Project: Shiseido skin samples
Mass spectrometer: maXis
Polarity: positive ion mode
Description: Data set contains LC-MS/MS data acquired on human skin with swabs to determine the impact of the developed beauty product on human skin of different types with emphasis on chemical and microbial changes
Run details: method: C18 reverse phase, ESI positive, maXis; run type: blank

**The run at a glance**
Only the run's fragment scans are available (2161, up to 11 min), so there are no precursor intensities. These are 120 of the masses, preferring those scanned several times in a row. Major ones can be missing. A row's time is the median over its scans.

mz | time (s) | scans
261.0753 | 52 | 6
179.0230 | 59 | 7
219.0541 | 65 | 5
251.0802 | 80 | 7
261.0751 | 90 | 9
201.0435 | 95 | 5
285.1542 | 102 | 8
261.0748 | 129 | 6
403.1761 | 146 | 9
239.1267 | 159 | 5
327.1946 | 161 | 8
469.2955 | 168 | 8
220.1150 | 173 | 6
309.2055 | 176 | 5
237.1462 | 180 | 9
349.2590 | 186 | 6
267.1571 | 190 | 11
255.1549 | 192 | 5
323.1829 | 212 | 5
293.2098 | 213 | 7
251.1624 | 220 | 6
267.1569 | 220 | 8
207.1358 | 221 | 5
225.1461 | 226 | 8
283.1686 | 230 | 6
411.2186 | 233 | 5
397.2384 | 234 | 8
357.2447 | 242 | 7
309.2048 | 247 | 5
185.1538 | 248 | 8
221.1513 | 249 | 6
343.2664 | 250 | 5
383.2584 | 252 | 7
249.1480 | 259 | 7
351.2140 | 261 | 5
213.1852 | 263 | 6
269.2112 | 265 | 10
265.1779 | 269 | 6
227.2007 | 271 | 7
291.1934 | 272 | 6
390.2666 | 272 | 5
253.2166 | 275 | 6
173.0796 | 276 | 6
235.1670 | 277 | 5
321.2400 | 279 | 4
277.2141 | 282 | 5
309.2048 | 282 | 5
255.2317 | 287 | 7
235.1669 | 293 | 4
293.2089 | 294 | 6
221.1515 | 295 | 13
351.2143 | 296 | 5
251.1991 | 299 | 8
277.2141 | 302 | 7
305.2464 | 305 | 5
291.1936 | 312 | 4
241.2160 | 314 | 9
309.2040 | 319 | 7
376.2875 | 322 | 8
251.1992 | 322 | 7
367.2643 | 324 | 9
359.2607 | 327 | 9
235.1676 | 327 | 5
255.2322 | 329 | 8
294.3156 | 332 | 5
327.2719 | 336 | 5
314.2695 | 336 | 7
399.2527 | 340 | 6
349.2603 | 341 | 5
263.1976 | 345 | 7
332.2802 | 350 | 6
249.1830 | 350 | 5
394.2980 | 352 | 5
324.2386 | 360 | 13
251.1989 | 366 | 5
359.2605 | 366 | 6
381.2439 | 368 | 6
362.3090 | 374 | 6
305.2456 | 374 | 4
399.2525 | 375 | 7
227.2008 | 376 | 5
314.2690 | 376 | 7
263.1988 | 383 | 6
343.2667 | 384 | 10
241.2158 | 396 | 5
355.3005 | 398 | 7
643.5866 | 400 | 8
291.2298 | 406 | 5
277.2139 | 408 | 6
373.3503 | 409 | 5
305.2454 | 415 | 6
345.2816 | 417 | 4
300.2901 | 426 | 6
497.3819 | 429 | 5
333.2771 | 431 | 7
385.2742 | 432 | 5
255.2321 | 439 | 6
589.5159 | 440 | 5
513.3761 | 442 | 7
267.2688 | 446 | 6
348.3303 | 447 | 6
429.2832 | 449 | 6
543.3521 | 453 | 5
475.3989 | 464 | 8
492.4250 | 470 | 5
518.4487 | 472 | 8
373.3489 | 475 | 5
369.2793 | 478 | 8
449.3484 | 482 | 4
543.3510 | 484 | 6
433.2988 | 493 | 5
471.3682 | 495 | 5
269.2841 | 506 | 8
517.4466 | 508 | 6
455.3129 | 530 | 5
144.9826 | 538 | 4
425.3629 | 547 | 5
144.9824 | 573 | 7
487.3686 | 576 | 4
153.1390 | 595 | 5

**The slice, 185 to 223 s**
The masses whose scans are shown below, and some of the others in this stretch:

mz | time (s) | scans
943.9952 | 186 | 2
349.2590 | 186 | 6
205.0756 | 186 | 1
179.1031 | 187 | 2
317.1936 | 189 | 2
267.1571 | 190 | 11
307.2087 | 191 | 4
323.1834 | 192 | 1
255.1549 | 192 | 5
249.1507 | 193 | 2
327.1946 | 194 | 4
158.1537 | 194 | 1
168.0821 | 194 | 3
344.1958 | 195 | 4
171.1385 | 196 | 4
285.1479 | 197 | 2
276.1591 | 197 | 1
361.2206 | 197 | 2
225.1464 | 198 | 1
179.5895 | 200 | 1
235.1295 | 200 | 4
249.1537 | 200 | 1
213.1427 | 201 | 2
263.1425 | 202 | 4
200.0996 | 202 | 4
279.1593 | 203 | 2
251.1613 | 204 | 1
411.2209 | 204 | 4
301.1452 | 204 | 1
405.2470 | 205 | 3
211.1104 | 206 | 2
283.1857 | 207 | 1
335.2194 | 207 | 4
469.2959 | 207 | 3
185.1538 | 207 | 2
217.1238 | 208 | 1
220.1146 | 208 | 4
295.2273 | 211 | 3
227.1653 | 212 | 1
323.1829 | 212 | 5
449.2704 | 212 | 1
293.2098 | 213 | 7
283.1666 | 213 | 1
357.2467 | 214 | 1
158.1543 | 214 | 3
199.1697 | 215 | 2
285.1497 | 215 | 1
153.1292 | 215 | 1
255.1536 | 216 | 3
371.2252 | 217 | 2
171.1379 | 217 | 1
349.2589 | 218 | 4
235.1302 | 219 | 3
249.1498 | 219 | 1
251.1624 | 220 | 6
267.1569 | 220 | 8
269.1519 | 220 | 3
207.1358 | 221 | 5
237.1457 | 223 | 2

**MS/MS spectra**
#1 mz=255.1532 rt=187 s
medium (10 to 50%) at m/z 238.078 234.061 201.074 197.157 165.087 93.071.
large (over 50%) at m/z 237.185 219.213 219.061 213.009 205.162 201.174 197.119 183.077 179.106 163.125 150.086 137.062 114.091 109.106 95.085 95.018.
Low-mass fragments fit 93.071 C7H9+.

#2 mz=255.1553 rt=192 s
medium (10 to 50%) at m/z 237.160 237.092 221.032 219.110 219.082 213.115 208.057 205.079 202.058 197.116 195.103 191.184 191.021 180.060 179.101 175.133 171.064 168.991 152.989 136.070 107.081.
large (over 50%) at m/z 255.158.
No annotation.

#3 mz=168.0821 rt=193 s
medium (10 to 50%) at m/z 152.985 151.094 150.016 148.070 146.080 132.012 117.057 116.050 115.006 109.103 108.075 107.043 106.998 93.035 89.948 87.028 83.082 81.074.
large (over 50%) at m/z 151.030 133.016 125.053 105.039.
No confident match or formula.

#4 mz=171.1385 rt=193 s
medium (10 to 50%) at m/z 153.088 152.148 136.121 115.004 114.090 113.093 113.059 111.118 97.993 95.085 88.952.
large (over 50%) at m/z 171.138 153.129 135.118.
[M+H]+ of C10H18O2; a weak lead is gamma-Decalactone, CCCCCCC1CCC(=O)O1 or something close to it.

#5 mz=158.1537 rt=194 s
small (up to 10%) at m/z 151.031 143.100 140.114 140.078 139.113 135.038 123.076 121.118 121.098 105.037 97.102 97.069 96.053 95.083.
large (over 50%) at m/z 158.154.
Best ion formula, uncertain: C9H20NO+. A better scan would help confirm this.

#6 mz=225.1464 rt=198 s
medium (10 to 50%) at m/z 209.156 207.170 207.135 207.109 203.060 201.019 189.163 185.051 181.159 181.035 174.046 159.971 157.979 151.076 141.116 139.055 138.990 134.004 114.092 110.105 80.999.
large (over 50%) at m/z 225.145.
Mass differences fit H2O to 207.135.

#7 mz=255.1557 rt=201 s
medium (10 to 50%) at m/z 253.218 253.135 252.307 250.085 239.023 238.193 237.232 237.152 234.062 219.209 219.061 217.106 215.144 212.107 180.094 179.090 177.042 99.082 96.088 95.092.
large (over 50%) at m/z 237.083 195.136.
Mass differences fit C2H4O2 to 195.136.

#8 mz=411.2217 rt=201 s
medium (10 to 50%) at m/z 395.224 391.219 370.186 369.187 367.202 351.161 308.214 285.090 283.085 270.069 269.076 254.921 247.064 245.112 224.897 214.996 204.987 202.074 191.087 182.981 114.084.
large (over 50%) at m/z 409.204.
Mass differences fit HF to 391.219.

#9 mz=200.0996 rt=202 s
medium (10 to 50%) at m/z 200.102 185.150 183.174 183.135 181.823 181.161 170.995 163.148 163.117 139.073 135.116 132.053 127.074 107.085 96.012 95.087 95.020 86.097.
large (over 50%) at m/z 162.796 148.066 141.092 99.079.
Unassigned.

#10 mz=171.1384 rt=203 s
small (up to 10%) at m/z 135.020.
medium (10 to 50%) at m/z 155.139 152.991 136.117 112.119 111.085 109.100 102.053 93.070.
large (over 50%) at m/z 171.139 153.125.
Likely formula C10H18O2 ([M+H]+, ion C10H19O2+).

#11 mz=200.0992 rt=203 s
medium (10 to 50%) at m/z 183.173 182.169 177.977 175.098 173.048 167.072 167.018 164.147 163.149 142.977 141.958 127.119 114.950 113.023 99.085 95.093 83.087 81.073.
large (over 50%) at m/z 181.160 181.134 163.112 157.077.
Not annotated.

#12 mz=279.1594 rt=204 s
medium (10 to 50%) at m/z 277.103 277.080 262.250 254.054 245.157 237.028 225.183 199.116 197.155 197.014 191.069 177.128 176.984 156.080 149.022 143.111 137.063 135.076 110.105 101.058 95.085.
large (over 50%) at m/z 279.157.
Best ion formula, uncertain: C16H23O4+. Some main peaks are unassigned, so the spectrum may be mixed.

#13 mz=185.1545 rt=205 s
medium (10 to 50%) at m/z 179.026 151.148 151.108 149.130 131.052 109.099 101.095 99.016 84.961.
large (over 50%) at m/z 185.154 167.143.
[M+H]+ of C11H20O2; a weak lead is gamma-Undecalactone, CCCCCCCC1CCC(=O)O1 or something close to it.

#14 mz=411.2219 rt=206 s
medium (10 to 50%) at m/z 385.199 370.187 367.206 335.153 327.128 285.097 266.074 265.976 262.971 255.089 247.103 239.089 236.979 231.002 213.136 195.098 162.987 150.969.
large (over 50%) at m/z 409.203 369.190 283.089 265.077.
No confident match or formula.

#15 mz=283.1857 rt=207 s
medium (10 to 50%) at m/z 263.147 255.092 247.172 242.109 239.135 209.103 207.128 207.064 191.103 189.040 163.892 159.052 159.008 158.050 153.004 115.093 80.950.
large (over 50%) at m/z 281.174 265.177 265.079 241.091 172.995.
Mass differences fit H2O to 265.177.

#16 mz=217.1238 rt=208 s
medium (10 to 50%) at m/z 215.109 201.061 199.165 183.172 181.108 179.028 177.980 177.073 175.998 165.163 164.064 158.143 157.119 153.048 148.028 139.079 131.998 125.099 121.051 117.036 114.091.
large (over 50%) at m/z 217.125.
Unassigned.

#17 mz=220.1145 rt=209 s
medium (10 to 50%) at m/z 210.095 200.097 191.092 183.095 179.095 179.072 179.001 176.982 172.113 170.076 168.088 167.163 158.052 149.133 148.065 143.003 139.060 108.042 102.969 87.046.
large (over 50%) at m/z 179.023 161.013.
Mass differences fit CH4S to 172.113. Low-mass fragments fit 87.046 C4H7O2+.

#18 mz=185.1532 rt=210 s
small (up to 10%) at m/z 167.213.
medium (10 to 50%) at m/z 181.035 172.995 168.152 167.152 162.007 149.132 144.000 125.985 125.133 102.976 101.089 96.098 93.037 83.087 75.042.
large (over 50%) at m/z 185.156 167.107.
Best ion formula, uncertain: C11H21O2+. Some main peaks are unassigned, so the spectrum may be mixed.

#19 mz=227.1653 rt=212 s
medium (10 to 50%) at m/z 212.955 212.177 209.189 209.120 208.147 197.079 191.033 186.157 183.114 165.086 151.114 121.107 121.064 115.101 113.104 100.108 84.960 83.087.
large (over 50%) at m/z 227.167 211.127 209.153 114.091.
Mass differences fit H2O to 209.153. Low-mass fragments fit 83.087 C6H11+.

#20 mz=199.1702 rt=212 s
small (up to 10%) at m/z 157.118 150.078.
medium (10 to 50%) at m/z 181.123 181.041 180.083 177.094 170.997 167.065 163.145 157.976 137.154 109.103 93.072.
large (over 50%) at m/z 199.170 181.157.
Best ion formula, uncertain: C12H23O2+. A better scan would help confirm this.

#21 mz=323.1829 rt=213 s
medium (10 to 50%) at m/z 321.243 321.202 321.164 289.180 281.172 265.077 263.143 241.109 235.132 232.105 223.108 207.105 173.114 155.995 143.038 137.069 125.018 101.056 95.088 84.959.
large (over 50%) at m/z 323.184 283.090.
Best ion formula, uncertain: C18H27O5+. This spectrum alone may not be enough to confirm it. Some main peaks are unassigned, so the spectrum may be mixed.

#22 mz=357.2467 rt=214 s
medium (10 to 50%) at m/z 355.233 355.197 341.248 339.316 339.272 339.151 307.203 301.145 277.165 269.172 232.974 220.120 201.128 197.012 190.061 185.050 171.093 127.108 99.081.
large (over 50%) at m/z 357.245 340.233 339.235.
Best ion formula, uncertain: C23H33O3+. A better scan would help confirm this. Some main peaks are unassigned, so the spectrum may be mixed.

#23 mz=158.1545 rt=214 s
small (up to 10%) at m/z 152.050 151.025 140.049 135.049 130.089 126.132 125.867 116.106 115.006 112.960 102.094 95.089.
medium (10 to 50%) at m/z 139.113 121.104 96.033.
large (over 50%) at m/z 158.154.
Best ion formula, uncertain: C9H20NO+. A better scan would help confirm this.

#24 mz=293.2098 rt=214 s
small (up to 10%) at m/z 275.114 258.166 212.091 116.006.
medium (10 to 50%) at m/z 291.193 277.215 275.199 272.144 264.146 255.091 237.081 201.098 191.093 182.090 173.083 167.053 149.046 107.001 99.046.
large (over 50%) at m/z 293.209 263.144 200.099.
Mass differences fit H2O to 275.199.

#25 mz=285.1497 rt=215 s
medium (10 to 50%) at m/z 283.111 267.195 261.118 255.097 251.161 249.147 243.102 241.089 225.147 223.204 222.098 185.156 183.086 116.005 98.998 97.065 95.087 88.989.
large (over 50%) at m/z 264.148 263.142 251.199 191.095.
Mass differences fit H2S to 251.161, C3H6 to 243.102. Low-mass fragments fit 95.087 C7H11+.

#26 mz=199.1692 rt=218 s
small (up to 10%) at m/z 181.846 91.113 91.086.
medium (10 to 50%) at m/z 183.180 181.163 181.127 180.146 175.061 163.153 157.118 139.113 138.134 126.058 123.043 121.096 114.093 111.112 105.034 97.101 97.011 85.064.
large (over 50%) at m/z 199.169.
Likely formula C12H22O2 ([M+H]+, ion C12H23O2+).

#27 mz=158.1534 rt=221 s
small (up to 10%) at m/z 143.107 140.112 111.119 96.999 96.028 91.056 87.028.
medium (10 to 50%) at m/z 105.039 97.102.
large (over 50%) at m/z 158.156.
Best ion formula, uncertain: C9H20NO+. A better scan would help confirm this.

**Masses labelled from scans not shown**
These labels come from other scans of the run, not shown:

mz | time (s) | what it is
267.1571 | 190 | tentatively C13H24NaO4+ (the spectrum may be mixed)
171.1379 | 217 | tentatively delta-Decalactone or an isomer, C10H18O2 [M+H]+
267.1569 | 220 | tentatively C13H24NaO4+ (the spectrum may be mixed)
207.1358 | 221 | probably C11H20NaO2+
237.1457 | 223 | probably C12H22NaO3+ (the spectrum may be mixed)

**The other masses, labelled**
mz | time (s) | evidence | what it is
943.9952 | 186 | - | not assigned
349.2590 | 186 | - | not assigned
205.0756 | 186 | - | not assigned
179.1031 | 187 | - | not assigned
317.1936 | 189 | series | likely a PEG-type polymer or detergent, in a series with steps of C2H4O
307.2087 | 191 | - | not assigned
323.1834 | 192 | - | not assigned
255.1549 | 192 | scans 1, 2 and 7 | not assigned
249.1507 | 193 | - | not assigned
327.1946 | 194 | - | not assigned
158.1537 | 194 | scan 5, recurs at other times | tentatively C9H20NO+ (perhaps background, or a peak's tail)
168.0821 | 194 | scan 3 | not assigned
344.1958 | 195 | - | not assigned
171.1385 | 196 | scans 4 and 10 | tentatively gamma-Decalactone or an isomer, C10H18O2 [M+H]+
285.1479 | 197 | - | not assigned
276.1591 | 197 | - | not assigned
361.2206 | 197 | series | likely a PEG-type polymer or detergent, in a series with steps of C2H4O
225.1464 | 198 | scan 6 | not assigned
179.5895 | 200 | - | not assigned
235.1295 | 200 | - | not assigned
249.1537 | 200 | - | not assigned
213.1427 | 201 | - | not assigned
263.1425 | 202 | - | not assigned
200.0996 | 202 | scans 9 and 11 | not assigned
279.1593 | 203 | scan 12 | tentatively C16H23O4+ (the spectrum may be mixed)
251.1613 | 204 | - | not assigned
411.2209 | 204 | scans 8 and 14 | not assigned
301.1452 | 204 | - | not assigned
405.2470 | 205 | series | likely a PEG-type polymer or detergent, in a series with steps of C2H4O
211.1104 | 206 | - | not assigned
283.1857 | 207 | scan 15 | not assigned
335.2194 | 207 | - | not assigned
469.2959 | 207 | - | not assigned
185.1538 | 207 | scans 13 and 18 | tentatively gamma-Undecalactone or an isomer, C11H20O2 [M+H]+
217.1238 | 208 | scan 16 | not assigned
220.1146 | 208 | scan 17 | not assigned
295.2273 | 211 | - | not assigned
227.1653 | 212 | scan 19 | not assigned
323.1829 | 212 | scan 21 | tentatively C18H27O5+ (the spectrum may be mixed)
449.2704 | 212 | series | likely a PEG-type polymer or detergent, in a series with steps of C2H4O
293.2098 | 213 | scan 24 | not assigned
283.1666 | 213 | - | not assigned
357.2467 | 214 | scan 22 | tentatively C23H33O3+ (the spectrum may be mixed)
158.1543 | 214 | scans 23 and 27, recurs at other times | tentatively C9H20NO+ (perhaps background, or a peak's tail)
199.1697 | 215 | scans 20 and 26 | probably C12H22O2 [M+H]+
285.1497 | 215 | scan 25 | not assigned
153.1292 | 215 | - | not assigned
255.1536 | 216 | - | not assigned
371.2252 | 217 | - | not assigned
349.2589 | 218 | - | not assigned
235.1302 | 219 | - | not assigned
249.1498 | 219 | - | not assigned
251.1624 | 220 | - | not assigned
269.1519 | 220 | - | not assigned